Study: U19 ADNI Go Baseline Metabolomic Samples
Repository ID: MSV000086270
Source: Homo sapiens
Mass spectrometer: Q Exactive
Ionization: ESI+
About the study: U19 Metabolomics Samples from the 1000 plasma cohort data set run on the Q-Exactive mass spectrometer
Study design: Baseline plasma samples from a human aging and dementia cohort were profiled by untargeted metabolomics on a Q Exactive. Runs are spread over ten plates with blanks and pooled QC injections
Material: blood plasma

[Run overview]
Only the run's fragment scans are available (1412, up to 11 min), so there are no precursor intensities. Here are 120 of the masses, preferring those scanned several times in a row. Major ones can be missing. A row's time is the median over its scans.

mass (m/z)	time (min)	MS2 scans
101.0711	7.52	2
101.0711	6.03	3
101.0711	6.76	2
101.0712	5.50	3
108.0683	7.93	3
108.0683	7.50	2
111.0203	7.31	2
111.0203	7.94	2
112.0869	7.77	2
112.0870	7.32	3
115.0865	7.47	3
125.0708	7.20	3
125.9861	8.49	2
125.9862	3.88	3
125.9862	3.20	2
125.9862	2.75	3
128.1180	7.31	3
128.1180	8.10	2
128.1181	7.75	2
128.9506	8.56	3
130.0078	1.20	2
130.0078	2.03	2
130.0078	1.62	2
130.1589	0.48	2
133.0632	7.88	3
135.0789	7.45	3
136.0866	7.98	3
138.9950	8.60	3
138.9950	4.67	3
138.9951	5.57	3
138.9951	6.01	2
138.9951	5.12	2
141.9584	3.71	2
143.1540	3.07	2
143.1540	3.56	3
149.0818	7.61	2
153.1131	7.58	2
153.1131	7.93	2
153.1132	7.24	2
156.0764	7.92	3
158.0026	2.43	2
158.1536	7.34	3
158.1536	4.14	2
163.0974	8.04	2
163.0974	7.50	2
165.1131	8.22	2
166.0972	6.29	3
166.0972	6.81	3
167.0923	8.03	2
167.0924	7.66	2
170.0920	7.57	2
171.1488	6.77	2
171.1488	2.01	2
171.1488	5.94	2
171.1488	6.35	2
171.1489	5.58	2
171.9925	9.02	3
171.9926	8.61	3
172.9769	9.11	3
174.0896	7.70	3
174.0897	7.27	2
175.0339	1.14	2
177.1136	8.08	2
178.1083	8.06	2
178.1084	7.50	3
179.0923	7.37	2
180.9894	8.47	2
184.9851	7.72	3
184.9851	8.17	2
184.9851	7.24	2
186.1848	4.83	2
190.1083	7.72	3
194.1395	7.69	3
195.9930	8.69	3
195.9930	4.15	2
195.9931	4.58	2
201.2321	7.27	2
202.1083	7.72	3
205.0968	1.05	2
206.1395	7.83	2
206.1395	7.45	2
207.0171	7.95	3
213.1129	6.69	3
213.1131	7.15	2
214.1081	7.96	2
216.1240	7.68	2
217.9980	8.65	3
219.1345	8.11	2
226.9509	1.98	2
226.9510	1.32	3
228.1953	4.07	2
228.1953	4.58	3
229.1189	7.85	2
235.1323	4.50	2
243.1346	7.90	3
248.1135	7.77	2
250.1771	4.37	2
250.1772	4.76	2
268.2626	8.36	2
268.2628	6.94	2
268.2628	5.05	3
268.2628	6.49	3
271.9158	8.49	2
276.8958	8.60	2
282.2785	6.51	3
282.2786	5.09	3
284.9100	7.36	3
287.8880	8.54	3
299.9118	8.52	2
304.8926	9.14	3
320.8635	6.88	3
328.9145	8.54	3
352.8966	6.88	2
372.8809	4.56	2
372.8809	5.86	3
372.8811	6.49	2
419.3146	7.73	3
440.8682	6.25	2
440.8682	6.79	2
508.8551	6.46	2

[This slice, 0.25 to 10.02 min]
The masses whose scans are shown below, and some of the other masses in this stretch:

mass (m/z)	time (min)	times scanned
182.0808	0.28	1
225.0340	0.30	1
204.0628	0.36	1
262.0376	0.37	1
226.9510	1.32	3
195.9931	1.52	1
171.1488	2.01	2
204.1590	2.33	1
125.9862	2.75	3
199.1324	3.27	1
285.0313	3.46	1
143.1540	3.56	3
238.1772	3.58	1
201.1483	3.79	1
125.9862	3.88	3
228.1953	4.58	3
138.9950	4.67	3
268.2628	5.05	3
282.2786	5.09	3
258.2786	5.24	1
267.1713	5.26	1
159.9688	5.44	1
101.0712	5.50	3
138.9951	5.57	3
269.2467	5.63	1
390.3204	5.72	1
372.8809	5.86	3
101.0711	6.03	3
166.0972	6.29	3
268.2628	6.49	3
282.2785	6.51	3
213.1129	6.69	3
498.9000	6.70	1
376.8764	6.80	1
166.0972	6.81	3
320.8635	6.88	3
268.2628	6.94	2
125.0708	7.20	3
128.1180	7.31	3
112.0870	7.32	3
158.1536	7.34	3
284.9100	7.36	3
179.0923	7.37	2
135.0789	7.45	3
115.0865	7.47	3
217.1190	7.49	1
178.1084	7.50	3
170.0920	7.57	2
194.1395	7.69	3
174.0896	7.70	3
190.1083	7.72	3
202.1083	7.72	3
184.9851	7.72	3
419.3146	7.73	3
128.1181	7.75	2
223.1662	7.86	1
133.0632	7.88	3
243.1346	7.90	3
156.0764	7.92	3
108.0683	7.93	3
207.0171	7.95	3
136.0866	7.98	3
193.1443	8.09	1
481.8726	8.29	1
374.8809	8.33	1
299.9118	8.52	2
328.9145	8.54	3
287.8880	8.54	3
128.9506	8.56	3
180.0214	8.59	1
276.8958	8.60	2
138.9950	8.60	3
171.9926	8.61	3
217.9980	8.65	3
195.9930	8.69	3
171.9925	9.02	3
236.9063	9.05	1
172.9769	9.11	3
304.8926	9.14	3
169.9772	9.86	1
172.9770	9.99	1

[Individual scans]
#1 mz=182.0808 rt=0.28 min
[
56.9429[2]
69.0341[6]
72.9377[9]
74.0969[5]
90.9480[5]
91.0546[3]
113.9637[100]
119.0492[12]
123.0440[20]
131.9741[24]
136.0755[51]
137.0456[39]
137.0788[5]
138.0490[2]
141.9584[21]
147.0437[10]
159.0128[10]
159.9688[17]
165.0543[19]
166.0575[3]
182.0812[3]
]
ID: The ion is C9H12NO3+. Much of the strong signal is not assigned to this ion.

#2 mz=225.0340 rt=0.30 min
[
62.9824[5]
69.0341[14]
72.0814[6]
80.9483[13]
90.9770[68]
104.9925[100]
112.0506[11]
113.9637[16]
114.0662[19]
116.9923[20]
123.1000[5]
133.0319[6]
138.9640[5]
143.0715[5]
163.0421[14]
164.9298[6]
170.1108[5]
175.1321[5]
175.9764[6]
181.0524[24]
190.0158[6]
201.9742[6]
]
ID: Ranked ion formulas (unconfirmed): C7H14O4PS+ 0.12. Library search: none.

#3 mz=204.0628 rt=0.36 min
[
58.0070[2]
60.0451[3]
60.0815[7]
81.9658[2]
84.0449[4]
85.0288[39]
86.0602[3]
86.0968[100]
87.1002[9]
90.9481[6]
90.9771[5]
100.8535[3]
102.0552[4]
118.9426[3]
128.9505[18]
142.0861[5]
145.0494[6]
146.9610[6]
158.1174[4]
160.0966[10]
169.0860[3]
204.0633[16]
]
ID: Ion formula probably C9H11NNaO3+. Another ion of the same compound would help confirm this. Much of the strong signal is not assigned to this ion.

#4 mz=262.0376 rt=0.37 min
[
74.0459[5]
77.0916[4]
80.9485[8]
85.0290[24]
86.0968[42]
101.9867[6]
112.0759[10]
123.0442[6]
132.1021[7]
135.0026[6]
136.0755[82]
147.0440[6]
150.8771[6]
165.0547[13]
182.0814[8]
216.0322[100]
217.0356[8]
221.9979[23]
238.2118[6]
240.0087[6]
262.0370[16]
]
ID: [M+H]+ of C9H11NO6S; best candidate, uncertain: tyrosine O-sulfate, NC(Cc1ccc(OS(=O)(=O)O)cc1)C(=O)O.
Annotated peaks: 262.0370 = C9H12NO6S+ (precursor); 216.0322 = C8H10NO4S+ (loss of CH2O2); 182.0814 = C9H12NO3+ (loss of SO3); 165.0547 = C9H9O3+ (loss of H3NO3S); 136.0755 = C8H10NO+ (loss of CH2O5S); 123.0442 = C7H7O2+ (loss of C2H5NO4S); 112.0759 = C6H10NO+ (loss of C3H2O5S); 85.0290 = C4H5O2+ (loss of C5H7NO4S)
Possible structures for C9H11NO6S [M+H]+ (probability): tyrosine O-sulfate, NC(Cc1ccc(OS(=O)(=O)O)cc1)C(=O)O (0.63); N-sulfotyrosine, O=C(O)C(Cc1ccc(O)cc1)NS(=O)(=O)O (0.08); something else (0.29)

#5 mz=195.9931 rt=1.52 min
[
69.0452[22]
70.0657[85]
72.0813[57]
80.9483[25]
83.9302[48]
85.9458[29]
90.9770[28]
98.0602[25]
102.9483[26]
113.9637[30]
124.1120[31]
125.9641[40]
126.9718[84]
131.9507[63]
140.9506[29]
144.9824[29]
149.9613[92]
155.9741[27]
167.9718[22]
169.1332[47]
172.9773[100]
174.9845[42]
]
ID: Reads as inorganic or metal-containing ion.

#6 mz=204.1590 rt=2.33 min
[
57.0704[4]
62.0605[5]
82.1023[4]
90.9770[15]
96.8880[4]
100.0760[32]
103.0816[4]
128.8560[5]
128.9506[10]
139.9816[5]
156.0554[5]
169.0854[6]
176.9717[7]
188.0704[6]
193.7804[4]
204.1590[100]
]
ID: Ion formula probably C10H22NO3+.

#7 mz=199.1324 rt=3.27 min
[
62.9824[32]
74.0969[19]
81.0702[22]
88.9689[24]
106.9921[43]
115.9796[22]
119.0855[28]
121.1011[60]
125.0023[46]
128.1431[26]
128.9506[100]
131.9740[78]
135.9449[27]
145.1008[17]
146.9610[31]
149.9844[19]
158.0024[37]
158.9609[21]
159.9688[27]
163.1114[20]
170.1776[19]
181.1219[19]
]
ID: Likely formula C11H18O3 ([M+H]+, ion C11H19O3+). Much of the strong signal is not assigned to this ion.

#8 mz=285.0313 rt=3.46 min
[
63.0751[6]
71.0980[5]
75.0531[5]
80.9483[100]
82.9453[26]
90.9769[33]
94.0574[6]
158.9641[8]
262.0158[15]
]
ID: Reads as inorganic or metal-containing ion.

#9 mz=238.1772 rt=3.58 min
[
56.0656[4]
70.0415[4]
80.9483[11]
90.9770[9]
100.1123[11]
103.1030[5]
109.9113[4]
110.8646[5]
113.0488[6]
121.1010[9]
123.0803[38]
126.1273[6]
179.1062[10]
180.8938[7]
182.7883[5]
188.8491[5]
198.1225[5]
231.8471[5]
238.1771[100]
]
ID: The ion is C12H25NNaO2+. Another ion of the same compound would help confirm this.

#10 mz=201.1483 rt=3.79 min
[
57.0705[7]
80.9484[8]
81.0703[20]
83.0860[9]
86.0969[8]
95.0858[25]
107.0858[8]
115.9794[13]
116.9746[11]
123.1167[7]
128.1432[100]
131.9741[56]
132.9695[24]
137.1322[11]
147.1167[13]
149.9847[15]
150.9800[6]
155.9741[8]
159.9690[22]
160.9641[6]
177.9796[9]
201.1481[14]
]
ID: The ion is C11H21O3+. A better scan would help confirm this. Much of the strong signal is not assigned to this ion.

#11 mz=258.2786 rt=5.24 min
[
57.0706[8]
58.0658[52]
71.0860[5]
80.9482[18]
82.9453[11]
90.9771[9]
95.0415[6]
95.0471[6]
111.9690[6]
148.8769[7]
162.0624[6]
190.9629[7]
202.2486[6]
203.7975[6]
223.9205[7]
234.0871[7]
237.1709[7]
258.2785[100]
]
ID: Ion formula probably C16H36NO+.

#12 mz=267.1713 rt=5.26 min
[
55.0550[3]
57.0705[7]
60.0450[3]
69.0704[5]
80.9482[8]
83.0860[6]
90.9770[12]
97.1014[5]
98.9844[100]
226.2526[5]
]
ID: [M+H]+ of C12H27O4P; best candidate, uncertain: Tributyl phosphate, CCCCOP(=O)(OCCCC)OCCCC.
Annotated peaks: 98.9844 = H4O4P+ (loss of C12H24); 97.1014 = C7H13+; 83.0860 = C6H11+; 69.0704 = C5H9+; 57.0705 = C4H9+
Possible structures for C12H27O4P [M+H]+ (probability): Tributyl phosphate, CCCCOP(=O)(OCCCC)OCCCC (0.61); Triisobutyl phosphate, CC(C)COP(=O)(OCC(C)C)OCC(C)C (0.06); something else (0.33)

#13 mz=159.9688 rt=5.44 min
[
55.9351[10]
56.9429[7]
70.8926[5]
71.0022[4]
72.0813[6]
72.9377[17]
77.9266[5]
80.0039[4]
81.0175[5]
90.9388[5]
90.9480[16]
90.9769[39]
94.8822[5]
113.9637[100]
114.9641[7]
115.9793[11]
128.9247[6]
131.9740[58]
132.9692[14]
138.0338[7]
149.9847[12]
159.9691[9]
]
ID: Reads as inorganic or metal-containing ion.

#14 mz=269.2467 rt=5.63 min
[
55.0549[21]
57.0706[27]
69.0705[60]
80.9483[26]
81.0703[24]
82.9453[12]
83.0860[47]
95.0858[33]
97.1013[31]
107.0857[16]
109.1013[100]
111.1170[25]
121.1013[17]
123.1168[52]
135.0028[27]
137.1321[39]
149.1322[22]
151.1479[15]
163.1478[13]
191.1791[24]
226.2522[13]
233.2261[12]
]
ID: Likely formula C17H32O2 ([M+H]+, ion C17H33O2+).
Annotated peaks: 233.2261 = C17H29+ (loss of 2 H2O); 191.1791 = C14H23+; 151.1479 = C11H19+ (loss of C6H14O2); 137.1321 = C10H17+ (loss of C7H16O2); 123.1168 = C9H15+ (loss of C8H18O2); 121.1013 = C9H13+; 111.1170 = C8H15+ (loss of C9H18O2); 109.1013 = C8H13+ (loss of C9H20O2); 107.0857 = C8H11+; 97.1013 = C7H13+ (loss of C10H20O2); 95.0858 = C7H11+ (loss of C10H22O2); 83.0860 = C6H11+ (loss of C11H22O2); 81.0703 = C6H9+ (loss of C11H24O2); 69.0705 = C5H9+; 57.0706 = C4H9+; 55.0549 = C4H7+
Possible structures for C17H32O2 [M+H]+ (probability): CC(O)CC1C(C)(O)CCC2C(C)(C)CCCC21C (0.16); something else (0.84)

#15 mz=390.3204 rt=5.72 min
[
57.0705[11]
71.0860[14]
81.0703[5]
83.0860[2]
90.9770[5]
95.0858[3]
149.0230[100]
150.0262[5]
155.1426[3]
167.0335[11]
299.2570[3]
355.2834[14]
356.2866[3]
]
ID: The ion is C21H44NO5+.

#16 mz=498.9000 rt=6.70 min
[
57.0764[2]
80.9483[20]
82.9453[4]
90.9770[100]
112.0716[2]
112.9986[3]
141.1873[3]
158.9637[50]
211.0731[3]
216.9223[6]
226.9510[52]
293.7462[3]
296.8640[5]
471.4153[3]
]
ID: Reads as salt cluster ion.

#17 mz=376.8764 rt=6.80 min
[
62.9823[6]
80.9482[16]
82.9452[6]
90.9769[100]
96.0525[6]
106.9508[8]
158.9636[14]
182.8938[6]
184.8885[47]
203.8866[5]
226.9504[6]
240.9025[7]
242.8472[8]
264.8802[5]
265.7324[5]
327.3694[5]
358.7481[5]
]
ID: Reads as inorganic or metal-containing ion.

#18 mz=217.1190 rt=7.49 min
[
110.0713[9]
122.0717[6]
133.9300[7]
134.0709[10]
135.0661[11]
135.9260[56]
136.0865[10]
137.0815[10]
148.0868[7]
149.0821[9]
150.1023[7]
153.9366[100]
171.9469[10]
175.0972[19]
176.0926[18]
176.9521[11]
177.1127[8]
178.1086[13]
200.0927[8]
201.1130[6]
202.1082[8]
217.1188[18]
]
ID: Ion formula probably C10H13N6+. A better scan would help confirm this. Much of the strong signal is not assigned to this ion.

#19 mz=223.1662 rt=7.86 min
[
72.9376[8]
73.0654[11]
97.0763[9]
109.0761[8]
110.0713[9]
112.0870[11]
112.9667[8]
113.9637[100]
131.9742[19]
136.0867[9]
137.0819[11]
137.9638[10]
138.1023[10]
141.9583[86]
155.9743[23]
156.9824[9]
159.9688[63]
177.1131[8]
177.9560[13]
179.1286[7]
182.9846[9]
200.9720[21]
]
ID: Ion formula probably C10H19N6+. Another ion of the same compound would help confirm this. Much of the strong signal is not assigned to this ion.

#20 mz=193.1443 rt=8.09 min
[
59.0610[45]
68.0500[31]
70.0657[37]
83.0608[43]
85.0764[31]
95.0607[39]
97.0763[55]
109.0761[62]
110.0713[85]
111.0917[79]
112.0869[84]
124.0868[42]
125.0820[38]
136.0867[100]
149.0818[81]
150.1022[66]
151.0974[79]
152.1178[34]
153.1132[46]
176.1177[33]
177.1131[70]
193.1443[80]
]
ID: Ion formula probably C10H17N4+. A better scan would help confirm this.
Annotated peaks: 193.1443 = C10H17N4+ (precursor); 176.1177 = C10H14N3+ (loss of NH3); 153.1132 = C7H13N4+ (loss of C3H4); 152.1178 = C8H14N3+ (loss of C2H3N); 151.0974 = C7H11N4+ (loss of C3H6); 150.1022 = C8H12N3+ (loss of C2H5N); 149.0818 = C7H9N4+ (loss of C3H8); 136.0867 = C7H10N3+ (loss of C3H7N); 125.0820 = C5H9N4+ (loss of C5H8); 124.0868 = C6H10N3+ (loss of C4H7N); 112.0869 = C5H10N3+ (loss of C5H7N); 111.0917 = C6H11N2+ (loss of C4H6N2); 110.0713 = C5H8N3+ (loss of C5H9N); 109.0761 = C6H9N2+ (loss of C4H8N2); 97.0763 = C5H9N2+ (loss of C5H8N2); 95.0607 = C5H7N2+ (loss of C5H10N2); 85.0764 = C4H9N2+ (loss of C6H8N2); 83.0608 = C4H7N2+ (loss of C6H10N2); 70.0657 = C4H8N+ (loss of C6H9N3); 68.0500 = C4H6N+ (loss of C6H11N3); 59.0610 = C2H7N2+ (loss of C8H10N2)

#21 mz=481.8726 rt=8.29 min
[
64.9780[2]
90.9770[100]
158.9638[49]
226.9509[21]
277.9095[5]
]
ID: Reads as inorganic or metal-containing ion.

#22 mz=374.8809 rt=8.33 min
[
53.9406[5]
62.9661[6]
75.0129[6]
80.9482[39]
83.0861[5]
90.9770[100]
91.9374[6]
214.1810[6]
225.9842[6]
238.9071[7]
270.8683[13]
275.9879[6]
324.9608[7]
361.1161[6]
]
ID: Reads as inorganic or metal-containing ion.

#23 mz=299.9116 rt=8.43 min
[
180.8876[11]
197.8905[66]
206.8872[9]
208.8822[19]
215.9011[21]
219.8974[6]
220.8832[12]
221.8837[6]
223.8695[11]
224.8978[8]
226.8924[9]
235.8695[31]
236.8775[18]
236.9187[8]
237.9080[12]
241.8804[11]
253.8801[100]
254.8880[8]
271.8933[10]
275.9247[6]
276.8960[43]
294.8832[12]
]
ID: Reads as inorganic or metal-containing ion.

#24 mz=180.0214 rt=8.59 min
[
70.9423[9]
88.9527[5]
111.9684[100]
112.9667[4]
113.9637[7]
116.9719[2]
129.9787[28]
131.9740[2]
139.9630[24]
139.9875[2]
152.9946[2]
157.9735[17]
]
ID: Reads as inorganic or metal-containing ion.

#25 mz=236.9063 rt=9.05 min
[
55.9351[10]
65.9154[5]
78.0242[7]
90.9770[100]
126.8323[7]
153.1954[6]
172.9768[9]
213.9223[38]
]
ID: Reads as inorganic or metal-containing ion.

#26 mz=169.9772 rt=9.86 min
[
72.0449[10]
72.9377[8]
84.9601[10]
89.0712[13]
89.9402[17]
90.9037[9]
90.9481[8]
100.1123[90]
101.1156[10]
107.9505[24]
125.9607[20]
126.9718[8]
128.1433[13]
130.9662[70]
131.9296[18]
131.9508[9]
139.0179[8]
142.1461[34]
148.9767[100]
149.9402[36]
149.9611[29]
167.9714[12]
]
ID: Likely iron adduct ion: FeC4H6N2O2+.

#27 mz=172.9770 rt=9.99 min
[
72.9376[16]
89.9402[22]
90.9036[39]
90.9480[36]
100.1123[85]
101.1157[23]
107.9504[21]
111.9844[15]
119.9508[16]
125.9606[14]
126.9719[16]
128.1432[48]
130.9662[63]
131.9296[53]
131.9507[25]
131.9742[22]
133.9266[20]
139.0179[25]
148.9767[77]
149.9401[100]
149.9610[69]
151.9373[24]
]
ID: Reads as inorganic or metal-containing ion.

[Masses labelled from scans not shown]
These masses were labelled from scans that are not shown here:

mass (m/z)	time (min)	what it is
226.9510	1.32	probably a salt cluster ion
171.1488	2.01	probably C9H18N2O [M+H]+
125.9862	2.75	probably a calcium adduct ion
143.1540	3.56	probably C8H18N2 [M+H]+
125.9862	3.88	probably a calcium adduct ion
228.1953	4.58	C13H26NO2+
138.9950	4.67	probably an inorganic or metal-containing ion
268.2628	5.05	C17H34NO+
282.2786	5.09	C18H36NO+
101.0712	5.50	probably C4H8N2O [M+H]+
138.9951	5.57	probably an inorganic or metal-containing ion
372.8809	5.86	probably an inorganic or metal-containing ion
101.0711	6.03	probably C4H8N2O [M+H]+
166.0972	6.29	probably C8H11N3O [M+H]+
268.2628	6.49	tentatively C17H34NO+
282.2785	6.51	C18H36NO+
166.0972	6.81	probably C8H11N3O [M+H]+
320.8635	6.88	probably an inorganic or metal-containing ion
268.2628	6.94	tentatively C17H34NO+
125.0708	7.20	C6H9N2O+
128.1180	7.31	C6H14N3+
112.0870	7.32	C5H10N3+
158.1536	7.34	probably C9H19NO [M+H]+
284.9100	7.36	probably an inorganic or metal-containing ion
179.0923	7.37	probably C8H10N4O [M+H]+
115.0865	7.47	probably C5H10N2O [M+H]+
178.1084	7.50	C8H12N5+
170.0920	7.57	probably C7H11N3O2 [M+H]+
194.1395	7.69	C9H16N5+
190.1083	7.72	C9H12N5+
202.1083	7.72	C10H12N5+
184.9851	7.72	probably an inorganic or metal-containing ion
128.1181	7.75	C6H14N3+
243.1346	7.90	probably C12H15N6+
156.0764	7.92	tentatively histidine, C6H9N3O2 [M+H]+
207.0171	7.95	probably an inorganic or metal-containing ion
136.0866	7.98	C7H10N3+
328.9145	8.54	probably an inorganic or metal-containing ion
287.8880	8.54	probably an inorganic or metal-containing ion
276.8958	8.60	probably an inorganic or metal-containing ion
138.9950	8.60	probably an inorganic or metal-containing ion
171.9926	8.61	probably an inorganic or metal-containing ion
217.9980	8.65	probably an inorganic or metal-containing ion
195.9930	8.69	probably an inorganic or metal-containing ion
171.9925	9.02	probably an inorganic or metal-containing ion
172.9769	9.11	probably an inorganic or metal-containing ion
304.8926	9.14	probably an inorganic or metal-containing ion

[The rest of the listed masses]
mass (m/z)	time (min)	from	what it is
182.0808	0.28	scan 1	probably C9H12NO3+ (the spectrum may be mixed)
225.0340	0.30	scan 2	unassigned
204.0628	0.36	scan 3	tentatively C9H11NNaO3+ (the spectrum may be mixed)
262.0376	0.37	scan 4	tentatively tyrosine O-sulfate, C9H11NO6S [M+H]+
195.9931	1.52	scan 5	probably an inorganic or metal-containing ion
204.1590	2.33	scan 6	tentatively C10H22NO3+
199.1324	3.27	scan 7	probably C11H18O3 [M+H]+ (the spectrum may be mixed)
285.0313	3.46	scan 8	probably an inorganic or metal-containing ion
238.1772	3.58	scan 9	probably C12H25NNaO2+
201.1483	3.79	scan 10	probably C11H21O3+ (the spectrum may be mixed)
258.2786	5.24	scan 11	tentatively C16H36NO+
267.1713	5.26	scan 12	tentatively Tributyl phosphate, C12H27O4P [M+H]+, usually a lab contaminant
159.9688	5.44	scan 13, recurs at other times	probably an inorganic or metal-containing ion (perhaps background, or a peak's tail)
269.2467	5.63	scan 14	probably C17H32O2 [M+H]+
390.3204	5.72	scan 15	probably C21H44NO5+
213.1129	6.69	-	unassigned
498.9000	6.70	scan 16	probably a salt cluster ion
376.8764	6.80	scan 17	probably an inorganic or metal-containing ion
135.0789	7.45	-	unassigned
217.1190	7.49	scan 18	tentatively C10H13N6+ (the spectrum may be mixed)
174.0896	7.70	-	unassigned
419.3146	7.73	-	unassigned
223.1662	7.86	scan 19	tentatively C10H19N6+ (the spectrum may be mixed)
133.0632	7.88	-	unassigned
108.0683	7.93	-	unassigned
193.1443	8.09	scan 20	tentatively C10H17N4+
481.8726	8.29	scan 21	probably an inorganic or metal-containing ion
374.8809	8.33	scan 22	probably an inorganic or metal-containing ion
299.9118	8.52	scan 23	probably an inorganic or metal-containing ion
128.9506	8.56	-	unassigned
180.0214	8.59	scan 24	probably an inorganic or metal-containing ion
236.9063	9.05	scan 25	probably an inorganic or metal-containing ion
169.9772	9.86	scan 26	probably an iron adduct ion
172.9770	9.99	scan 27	probably an inorganic or metal-containing ion